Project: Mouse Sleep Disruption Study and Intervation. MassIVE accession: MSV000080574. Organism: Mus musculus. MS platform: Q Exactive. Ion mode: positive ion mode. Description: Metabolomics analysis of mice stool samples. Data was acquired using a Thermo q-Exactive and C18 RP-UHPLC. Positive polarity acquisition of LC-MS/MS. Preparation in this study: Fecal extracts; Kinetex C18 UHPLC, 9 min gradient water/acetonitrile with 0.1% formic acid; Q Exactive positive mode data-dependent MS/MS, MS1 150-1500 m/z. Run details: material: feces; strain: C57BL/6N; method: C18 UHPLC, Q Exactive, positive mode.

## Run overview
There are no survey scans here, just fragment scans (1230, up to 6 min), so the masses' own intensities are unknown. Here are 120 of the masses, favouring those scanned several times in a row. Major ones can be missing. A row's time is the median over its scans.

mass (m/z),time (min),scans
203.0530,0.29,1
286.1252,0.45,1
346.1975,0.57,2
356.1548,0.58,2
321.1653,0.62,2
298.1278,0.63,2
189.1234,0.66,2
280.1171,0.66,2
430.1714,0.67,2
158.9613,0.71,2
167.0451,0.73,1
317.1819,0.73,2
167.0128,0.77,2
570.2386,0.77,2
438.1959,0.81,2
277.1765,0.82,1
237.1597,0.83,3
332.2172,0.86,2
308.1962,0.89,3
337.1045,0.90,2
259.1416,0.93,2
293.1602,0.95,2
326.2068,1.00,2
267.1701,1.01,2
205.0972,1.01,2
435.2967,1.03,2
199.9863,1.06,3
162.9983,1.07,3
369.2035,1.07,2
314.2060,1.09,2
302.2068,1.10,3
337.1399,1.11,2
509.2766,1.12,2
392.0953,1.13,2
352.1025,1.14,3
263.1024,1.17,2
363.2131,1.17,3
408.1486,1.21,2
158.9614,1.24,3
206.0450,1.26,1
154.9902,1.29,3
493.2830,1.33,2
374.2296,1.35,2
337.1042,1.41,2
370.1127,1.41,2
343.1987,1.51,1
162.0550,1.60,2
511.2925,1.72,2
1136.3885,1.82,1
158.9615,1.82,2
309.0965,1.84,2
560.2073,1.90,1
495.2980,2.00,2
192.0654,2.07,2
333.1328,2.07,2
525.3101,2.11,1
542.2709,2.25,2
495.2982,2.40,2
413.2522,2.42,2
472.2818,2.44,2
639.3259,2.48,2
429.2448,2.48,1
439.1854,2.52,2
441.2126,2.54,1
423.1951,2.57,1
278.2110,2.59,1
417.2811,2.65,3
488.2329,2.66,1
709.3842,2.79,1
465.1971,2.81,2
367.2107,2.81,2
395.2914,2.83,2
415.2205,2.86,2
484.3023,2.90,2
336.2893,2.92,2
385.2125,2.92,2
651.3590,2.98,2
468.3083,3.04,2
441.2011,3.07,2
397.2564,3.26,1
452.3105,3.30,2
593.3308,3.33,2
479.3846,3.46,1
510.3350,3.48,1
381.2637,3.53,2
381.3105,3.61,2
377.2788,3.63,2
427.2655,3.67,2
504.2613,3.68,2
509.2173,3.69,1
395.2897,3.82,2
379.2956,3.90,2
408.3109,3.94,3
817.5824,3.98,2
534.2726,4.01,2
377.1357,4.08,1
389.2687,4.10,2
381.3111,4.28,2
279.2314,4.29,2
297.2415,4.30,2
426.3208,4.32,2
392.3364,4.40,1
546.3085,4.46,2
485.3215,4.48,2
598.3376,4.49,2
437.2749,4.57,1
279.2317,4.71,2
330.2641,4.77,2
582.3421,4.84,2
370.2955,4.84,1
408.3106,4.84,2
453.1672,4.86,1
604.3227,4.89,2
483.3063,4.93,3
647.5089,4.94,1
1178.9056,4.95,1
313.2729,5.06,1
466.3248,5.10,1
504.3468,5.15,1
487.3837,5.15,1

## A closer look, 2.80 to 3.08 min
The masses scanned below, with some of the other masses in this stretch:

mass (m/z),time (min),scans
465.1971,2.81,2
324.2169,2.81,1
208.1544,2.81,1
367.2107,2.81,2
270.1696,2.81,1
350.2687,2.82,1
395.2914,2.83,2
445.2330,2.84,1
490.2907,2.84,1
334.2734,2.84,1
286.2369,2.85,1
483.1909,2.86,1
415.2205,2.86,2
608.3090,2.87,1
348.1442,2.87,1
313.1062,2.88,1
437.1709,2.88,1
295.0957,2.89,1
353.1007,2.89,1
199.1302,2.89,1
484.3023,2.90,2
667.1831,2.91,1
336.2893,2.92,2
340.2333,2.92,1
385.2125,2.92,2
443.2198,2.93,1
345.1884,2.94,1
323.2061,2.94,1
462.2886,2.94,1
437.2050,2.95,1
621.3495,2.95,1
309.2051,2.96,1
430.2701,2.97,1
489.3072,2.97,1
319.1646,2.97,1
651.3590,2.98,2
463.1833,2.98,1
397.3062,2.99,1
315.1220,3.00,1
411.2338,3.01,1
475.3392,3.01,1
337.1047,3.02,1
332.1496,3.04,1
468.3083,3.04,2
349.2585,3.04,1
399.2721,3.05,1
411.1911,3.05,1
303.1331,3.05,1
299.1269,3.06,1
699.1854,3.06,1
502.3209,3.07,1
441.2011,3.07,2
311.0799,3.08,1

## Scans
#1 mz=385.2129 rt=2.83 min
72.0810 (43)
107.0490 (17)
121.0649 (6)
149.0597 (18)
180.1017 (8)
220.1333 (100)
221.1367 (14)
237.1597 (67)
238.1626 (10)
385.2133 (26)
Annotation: The ion is C22H29N2O4+.
Fragment ions:
  385.2133 = precursor
  237.1597 = C13H21N2O2+
  220.1333 = C13H18NO2+
  180.1017 = C10H14NO2+
  149.0597 = C9H9O2+
  121.0649 = C8H9O+
  107.0490 = C7H7O+
  72.0810 = C4H10N+

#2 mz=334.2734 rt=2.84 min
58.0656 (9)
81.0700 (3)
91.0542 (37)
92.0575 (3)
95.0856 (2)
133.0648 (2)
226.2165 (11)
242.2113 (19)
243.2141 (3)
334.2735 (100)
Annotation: C21H36NO2+; most likely C21H36NO2 as [M]+. No structure assigned.
Candidates for C21H36NO2 [M]+, with the chance of each:
  C[N+](C)(CCCCCCCCCCCC(=O)O)Cc1ccccc1 (in silico), p=0.22
  not listed, p=0.78
Fragment ions:
  334.2735 = precursor
  242.2113 = C14H28NO2+
  226.2165 = C14H28NO+
  133.0648 = C9H9O+
  95.0856 = C7H11+
  91.0542 = C7H7+
  81.0700 = C6H9+
  58.0656 = C3H8N+

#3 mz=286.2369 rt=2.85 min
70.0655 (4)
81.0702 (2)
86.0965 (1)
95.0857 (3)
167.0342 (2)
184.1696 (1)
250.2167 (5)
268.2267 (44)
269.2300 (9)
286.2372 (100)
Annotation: C16H32NO3+; most likely C16H31NO3 as [M+H]+. No structure assigned.
Candidates for C16H31NO3 [M+H]+, with the chance of each:
  CC1NC(CCCCCCCCCC(=O)O)CCC1O (in silico), p=0.13
  not listed, p=0.87
Fragment ions:
  286.2372 = precursor
  268.2267 = C16H30NO2+
  250.2167 = C16H28NO+
  95.0857 = C7H11+
  81.0702 = C6H9+
  70.0655 = C4H8N+

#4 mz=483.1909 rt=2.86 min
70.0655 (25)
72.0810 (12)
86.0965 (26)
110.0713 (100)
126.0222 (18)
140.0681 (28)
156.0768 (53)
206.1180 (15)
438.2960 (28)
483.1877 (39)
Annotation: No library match. No confident formula. Fragments with one fitting formula: 156.0768 C6H10N3O2+, 110.0713 C5H8N3+, 86.0965 C5H12N+, 72.0810 C4H10N+, 70.0655 C4H8N+.

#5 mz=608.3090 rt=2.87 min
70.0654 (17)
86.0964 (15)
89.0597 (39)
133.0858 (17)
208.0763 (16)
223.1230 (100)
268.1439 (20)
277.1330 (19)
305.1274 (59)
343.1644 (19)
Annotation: C32H42N5O7+; most likely C32H41N5O7 as [M+H]+. No structure assigned.
Fragment ions:
  343.1644 = C19H23N2O4+
  277.1330 = C18H17N2O+
  268.1439 = C16H18N3O+
  223.1230 = C15H15N2+
  208.0763 = C14H10NO+
  86.0964 = C5H12N+
  70.0654 = C4H8N+

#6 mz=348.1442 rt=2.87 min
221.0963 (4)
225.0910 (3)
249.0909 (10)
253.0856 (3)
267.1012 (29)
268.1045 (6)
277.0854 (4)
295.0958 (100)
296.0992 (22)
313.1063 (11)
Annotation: C18H22NO6+; most likely C18H18O6 as [M+NH4]+. No structure assigned.
Fragment ions:
  313.1063 = C18H17O5+
  295.0958 = C18H15O4+
  267.1012 = C17H15O3+
  249.0909 = C17H13O2+
  221.0963 = C16H13O+

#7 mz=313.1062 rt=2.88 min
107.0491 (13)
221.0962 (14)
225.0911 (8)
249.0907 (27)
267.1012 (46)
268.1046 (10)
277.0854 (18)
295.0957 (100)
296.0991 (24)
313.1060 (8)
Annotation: Appears at about the same time as scan 6, and the two masses fit one molecule, C18H18O6, as [M+NH4]+ there and [M+H-H2O]+ here. So this ion is probably C18H17O5+.
Fragment ions:
  313.1060 = precursor
  295.0957 = C18H15O4+
  277.0854 = C18H13O3+
  267.1012 = C17H15O3+
  249.0907 = C17H13O2+
  225.0911 = C15H13O2+
  221.0962 = C16H13O+
  107.0491 = C7H7O+

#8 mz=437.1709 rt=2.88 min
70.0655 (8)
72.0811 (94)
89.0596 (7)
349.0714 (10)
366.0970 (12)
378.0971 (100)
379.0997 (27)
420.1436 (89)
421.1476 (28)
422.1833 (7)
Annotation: Best ion formula, uncertain: C24H25N2O6+.
Fragment ions:
  420.1436 = C24H22NO6+
  378.0971 = C21H16NO6+
  366.0970 = C20H16NO6+
  349.0714 = C20H13O6+
  72.0811 = C4H10N+
  70.0655 = C4H8N+

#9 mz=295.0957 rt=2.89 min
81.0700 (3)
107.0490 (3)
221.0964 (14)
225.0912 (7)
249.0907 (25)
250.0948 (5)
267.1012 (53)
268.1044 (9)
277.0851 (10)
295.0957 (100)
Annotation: Elutes with scan 6, and together they fit one molecule, C18H18O6, as [M+NH4]+ there and [M+H-2H2O]+ here. So this ion is probably C18H15O4+.
Fragment ions:
  295.0957 = precursor
  277.0851 = C18H13O3+
  267.1012 = C17H15O3+
  249.0907 = C17H13O2+
  225.0912 = C15H13O2+
  221.0964 = C16H13O+
  107.0490 = C7H7O+
  81.0700 = C6H9+

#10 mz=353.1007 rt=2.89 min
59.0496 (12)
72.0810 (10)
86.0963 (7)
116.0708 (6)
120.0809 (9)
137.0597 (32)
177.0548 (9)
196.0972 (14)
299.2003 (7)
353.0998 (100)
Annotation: Comes out with scan 6, and the two masses fit one molecule, C18H18O6, as [M+NH4]+ there and [M+Na]+ here. Without that clue: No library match. Tentative formulas, best first: C12H21N2O8S+, score 0.62. If C12H21N2O8S+: peaks explained: 196.0972 C10H14NO3+, 177.0548 C10H9O3+, 137.0597 C8H9O2+, 120.0809 C8H10N+, 116.0708 C5H10NO2+, 86.0963 C5H12N+, 72.0810 C4H10N+, 59.0496 C3H7O+.

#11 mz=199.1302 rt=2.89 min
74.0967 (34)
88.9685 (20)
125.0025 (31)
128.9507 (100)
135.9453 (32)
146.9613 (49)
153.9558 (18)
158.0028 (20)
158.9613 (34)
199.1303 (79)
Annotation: Best ion formula, uncertain: C9H20NaO3+. This ion alone may not settle the call. Some main peaks are unassigned, so the spectrum may be mixed.

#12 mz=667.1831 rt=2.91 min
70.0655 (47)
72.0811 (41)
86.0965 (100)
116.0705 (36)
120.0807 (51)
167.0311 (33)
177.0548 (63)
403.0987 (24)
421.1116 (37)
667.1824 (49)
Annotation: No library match. No confident formula. Fragments with one fitting formula: 120.0807 C8H10N+, 116.0705 C5H10NO2+, 86.0965 C5H12N+, 72.0811 C4H10N+, 70.0655 C4H8N+.

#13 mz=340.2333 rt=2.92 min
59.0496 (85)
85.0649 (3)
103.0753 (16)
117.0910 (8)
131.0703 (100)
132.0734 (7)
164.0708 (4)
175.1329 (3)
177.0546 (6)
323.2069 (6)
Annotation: C15H34NO7+; most likely C15H30O7 as [M+NH4]+. No structure assigned. Class: Organooxygen compounds.
Candidates for C15H30O7 [M+NH4]+, with the chance of each:
  CC(O)COC(C)COC(C)COC(C)COC(C)C(=O)O (in silico), p=0.17
  not listed, p=0.83
Fragment ions:
  323.2069 = C15H31O7+
  131.0703 = C6H11O3+
  117.0910 = C6H13O2+
  103.0753 = C5H11O2+
  59.0496 = C3H7O+

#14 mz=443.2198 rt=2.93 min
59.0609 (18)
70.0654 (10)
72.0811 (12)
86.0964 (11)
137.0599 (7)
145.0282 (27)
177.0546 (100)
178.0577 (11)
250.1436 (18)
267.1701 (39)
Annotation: The ion is C24H31N2O6+.
Fragment ions:
  267.1701 = C14H23N2O3+
  250.1436 = C14H20NO3+
  177.0546 = C10H9O3+
  145.0282 = C9H5O2+
  137.0599 = C8H9O2+
  86.0964 = C5H12N+
  72.0811 = C4H10N+
  70.0654 = C4H8N+
  59.0609 = C2H7N2+

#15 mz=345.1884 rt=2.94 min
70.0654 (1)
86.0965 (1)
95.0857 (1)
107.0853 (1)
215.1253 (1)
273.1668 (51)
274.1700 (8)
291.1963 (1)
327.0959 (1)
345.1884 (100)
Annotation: Comes out with scan 13, and together they fit one molecule, C15H30O7, as [M+NH4]+ there and [M+Na]+ here. That would make the ion C15H30NaO7+.
Candidates for C15H30O7 [M+Na]+, with the chance of each:
  CC(O)COC(C)COC(C)COC(C)COCCC(=O)O, p=0.22
  CC(O)COC(C)COC(C)COC(C)COC(C)C(=O)O (in silico), p=0.12
  CCCCOCCOCCOCCOCCOCCC(=O)O, p=0.07
  not listed, p=0.59
Fragment ions:
  345.1884 = precursor
  273.1668 = C12H26NaO5+

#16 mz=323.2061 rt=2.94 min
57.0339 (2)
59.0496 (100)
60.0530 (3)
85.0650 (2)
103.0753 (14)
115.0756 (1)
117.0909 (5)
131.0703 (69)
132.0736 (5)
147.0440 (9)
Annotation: Comes out with scan 13, and the two masses fit one molecule, C15H30O7, as [M+NH4]+ there and [M+H]+ here. That would make the ion C15H31O7+.
Fragment ions:
  131.0703 = C6H11O3+
  117.0909 = C6H13O2+
  115.0756 = C6H11O2+
  59.0496 = C3H7O+
  57.0339 = C3H5O+

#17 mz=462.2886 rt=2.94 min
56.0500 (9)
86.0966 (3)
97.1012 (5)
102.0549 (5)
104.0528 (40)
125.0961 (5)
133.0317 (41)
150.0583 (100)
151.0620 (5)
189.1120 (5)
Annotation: Best ion formula, uncertain: C23H44NO6S+.
Fragment ions:
  189.1120 = C9H17O4+
  150.0583 = C5H12NO2S+
  133.0317 = C5H9O2S+
  125.0961 = C8H13O+
  104.0528 = C4H10NS+
  102.0549 = C4H8NO2+
  97.1012 = C7H13+
  56.0500 = C3H6N+

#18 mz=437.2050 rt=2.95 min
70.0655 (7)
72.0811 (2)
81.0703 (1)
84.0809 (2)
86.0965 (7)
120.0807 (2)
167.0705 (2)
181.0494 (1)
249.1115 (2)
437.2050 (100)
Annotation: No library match. No confident formula. Fragments with one fitting formula: 120.0807 C8H10N+, 86.0965 C5H12N+, 84.0809 C5H10N+, 81.0703 C6H9+, 72.0811 C4H10N+, 70.0655 C4H8N+.

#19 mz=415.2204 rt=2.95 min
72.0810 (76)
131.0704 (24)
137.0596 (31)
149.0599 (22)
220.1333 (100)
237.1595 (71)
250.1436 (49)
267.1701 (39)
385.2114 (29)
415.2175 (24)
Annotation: C23H31N2O5+; most likely C23H30N2O5 as [M+H]+. No structure assigned. Class: Phenols.
Candidates for C23H30N2O5 [M+H]+, with the chance of each:
  COc1cc(CCC(=O)NCCCCNC(=O)CCc2ccc(O)cc2)ccc1O (in silico), p=0.21
  not listed, p=0.79
Fragment ions:
  385.2114 = C22H29N2O4+
  267.1701 = C14H23N2O3+
  250.1436 = C14H20NO3+
  237.1595 = C13H21N2O2+
  220.1333 = C13H18NO2+
  149.0599 = C9H9O2+
  137.0596 = C8H9O2+
  131.0704 = C6H11O3+
  72.0810 = C4H10N+

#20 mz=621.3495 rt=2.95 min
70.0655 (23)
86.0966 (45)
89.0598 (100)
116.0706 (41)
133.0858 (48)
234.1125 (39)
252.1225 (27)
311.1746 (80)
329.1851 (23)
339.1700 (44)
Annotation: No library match. No confident formula. Fragments with one fitting formula: 133.0858 C6H13O3+, 116.0706 C5H10NO2+, 89.0598 C4H9O2+, 86.0966 C5H12N+, 70.0655 C4H8N+.

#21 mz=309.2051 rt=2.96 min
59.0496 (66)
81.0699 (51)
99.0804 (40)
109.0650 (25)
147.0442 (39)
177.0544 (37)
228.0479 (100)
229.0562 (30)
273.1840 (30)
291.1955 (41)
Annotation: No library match. No confident formula. Mass differences fit H2O to 291.1955, 2 H2O to 273.1840. Fragments with one fitting formula: 109.0650 C7H9O+, 99.0804 C6H11O+, 81.0699 C6H9+, 59.0496 C3H7O+.

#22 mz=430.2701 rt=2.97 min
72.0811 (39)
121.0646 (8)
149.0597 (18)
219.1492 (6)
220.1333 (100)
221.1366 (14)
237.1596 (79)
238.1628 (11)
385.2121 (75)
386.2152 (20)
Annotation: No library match. Tentative formulas, best first: C24H36N3O4+, score 0.63. Top candidate: [M+H]+ of C24H35N3O4. If C24H36N3O4+: assigned ions: 385.2121 C22H29N2O4+, 237.1596 C13H21N2O2+, 220.1333 C13H18NO2+, 219.1492 C13H19N2O+, 149.0597 C9H9O2+, 121.0646 C8H9O+, 72.0811 C4H10N+. Mass differences fit C2H7N to 385.2121.

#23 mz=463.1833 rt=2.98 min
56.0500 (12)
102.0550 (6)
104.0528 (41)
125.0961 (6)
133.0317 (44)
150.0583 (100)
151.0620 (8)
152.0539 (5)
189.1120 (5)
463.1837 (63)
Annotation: Best ion formula, uncertain: C24H28N2NaO6+. Some main peaks are unassigned, so the spectrum may be mixed.

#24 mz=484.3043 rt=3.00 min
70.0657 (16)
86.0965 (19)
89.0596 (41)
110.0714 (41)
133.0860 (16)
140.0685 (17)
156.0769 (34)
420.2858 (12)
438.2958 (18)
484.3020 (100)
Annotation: Best ion formula, uncertain: C24H42N3O7+. This scan alone may not settle the call.
Fragment ions:
  484.3020 = precursor
  438.2958 = C23H40N3O5+
  420.2858 = C23H38N3O4+
  156.0769 = C6H10N3O2+
  110.0714 = C5H8N3+
  86.0965 = C5H12N+
  70.0657 = C4H8N+

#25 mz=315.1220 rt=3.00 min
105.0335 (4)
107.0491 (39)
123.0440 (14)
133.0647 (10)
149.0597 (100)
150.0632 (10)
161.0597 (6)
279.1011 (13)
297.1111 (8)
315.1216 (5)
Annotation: The ion is C18H19O5+.
Fragment ions:
  315.1216 = precursor
  297.1111 = C18H17O4+
  279.1011 = C18H15O3+
  161.0597 = C10H9O2+
  149.0597 = C9H9O2+
  133.0647 = C9H9O+
  123.0440 = C7H7O2+
  107.0491 = C7H7O+

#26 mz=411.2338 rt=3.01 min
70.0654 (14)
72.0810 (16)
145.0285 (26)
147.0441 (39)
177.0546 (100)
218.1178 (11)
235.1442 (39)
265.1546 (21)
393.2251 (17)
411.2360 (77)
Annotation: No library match. No confident formula. Fragments with one fitting formula: 72.0810 C4H10N+, 70.0654 C4H8N+.

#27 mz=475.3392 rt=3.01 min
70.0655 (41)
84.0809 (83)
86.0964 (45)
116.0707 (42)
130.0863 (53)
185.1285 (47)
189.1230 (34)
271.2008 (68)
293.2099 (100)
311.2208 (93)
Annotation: Best ion formula, uncertain: C24H47N2O7+.
Fragment ions:
  311.2208 = C18H31O4+
  271.2008 = C14H27N2O3+
  189.1230 = C8H17N2O3+
  185.1285 = C9H17N2O2+
  130.0863 = C6H12NO2+
  116.0707 = C5H10NO2+
  86.0964 = C5H12N+
  84.0809 = C5H10N+
  70.0655 = C4H8N+

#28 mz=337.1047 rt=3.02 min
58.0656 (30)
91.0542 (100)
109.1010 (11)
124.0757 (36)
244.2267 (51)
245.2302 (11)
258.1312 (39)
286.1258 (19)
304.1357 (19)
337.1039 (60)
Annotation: The ion is C18H18NaO5+. This ion alone may not settle the call.

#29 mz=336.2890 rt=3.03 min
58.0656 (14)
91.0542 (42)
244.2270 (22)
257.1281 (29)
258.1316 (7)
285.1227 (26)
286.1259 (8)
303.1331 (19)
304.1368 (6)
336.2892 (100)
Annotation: C21H38NO2+; most likely C21H38NO2 as [M]+. No structure assigned.

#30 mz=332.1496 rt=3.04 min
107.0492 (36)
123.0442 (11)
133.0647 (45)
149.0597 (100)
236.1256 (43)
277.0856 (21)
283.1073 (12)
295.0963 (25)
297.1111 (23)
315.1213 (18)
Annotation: C18H22NO5+; most likely C18H18O5 as [M+NH4]+. No structure assigned.
Fragment ions:
  315.1213 = C18H19O5+
  297.1111 = C18H17O4+
  149.0597 = C9H9O2+
  133.0647 = C9H9O+
  123.0442 = C7H7O2+
  107.0492 = C7H7O+

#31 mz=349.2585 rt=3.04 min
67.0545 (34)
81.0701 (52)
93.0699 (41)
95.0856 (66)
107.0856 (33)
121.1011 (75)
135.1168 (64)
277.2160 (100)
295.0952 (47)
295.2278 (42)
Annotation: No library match. No confident formula. Mass differences fit 3 H2O to 295.2278. Fragments with one fitting formula: 135.1168 C10H15+, 121.1011 C9H13+, 107.0856 C8H11+, 95.0856 C7H11+, 93.0699 C7H9+, 81.0701 C6H9+, 67.0545 C5H7+.

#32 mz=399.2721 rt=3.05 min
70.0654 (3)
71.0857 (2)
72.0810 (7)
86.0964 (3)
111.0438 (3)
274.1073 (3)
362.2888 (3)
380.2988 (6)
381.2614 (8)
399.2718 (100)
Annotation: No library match. No confident formula. Mass differences fit H2O to 381.2614. Fragments with one fitting formula: 86.0964 C5H12N+, 72.0810 C4H10N+, 71.0857 C5H11+, 70.0654 C4H8N+.

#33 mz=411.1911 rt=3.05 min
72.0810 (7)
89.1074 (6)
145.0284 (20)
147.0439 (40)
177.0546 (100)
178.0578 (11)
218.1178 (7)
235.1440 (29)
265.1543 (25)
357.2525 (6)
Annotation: Likely COc1cc(C=CC(=O)NCCCCNC(=O)C=Cc2ccc(O)cc2)ccc1O (C23H26N2O5, [M+H]+).
Candidates for C23H26N2O5 [M+H]+, with the chance of each:
  COc1cc(C=CC(=O)NCCCCNC(=O)C=Cc2ccc(O)cc2)ccc1O, p=0.71
  Coumaroyl feruloylputrescine, COc1cc(C=CC(=O)N(CCCCN)C(=O)C=Cc2ccc(O)cc2)ccc1O, p=0.04
  not listed, p=0.25
Fragment ions:
  265.1543 = C14H21N2O3+
  235.1440 = C13H19N2O2+
  218.1178 = C13H16NO2+
  177.0546 = C10H9O3+ feruloyl acylium
  147.0439 = C9H7O2+ coumaroyl acylium
  145.0284 = C9H5O2+
  89.1074 = C4H13N2+
  72.0810 = C4H10N+

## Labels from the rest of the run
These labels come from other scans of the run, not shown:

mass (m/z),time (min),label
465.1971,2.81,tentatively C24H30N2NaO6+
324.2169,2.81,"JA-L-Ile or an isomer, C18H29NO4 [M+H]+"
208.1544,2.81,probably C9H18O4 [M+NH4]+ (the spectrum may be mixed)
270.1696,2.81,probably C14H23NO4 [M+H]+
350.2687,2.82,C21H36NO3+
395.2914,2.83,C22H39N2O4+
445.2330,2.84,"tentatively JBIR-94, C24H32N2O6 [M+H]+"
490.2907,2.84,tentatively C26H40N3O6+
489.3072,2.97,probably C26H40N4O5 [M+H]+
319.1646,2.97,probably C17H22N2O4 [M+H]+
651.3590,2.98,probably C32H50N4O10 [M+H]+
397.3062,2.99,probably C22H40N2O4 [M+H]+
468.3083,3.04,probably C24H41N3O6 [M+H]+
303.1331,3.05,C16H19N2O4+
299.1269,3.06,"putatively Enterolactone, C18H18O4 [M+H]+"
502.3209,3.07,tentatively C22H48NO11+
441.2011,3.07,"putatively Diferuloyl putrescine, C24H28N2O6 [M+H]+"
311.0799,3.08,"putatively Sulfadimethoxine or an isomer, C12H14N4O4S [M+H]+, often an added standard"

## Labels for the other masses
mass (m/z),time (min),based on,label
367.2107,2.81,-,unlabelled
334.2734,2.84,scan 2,probably C21H36NO2 [M]+
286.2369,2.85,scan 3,probably C16H31NO3 [M+H]+
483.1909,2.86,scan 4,unlabelled
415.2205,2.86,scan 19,probably C23H30N2O5 [M+H]+
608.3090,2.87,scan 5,probably C32H41N5O7 [M+H]+
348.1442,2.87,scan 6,probably C18H18O6 [M+NH4]+
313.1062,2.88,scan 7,probably C18H16O5 [M+H]+
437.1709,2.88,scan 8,tentatively C24H25N2O6+
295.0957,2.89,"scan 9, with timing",probably [M+H-H2O]+ of the molecule that gives 313.1062 (C18H16O5)
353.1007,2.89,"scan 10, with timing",probably [M+Na]+ of the molecule that gives 348.1442 (C18H18O6)
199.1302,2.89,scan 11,tentatively C9H20NaO3+ (the spectrum may be mixed)
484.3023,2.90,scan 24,tentatively C24H42N3O7+
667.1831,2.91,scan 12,unlabelled
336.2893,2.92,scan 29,probably C21H38NO2 [M]+
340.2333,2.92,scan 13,probably C15H30O7 [M+NH4]+
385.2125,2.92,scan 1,C22H29N2O4+
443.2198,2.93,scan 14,C24H31N2O6+
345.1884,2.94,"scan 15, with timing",probably [M+Na]+ of the molecule that gives 340.2333 (C15H30O7)
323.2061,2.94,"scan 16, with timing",probably [M+H]+ of the molecule that gives 340.2333 (C15H30O7)
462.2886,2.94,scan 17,tentatively C23H44NO6S+
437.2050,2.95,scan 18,unlabelled
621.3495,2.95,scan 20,unlabelled
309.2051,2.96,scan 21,unlabelled
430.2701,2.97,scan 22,unlabelled
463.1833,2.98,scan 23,tentatively C24H28N2NaO6+ (the spectrum may be mixed)
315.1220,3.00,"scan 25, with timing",probably [M+H]+ of the molecule that gives 332.1496 (C18H18O5)
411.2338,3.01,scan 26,unlabelled
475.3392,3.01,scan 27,tentatively C24H47N2O7+
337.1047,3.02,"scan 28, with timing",probably [M+Na]+ of the molecule that gives 332.1496 (C18H18O5)
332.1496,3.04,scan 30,probably C18H18O5 [M+NH4]+
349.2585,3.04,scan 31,unlabelled
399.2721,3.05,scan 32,unlabelled
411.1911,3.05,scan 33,"likely COc1cc(C=CC(=O)NCCCCNC(=O)C=Cc2ccc(O)cc2)ccc1O, C23H26N2O5 [M+H]+"
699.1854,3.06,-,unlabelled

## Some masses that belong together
- At 2.87 min, 2 masses probably come from one molecule, C18H18O6: 348.1442 [M+NH4]+ and 353.1007 [M+Na]+.
- At 2.88 min, 2 masses probably come from one molecule, C18H16O5: 313.1062 [M+H]+ and 295.0957 [M+H-H2O]+.
- At 2.92 min, 3 masses probably come from one molecule, C15H30O7: 340.2333 [M+NH4]+, 323.2061 [M+H]+ and 345.1884 [M+Na]+.
- At 3.04 min, 3 masses probably come from one molecule, C18H18O5: 332.1496 [M+NH4]+, 315.1220 [M+H]+ and 337.1047 [M+Na]+.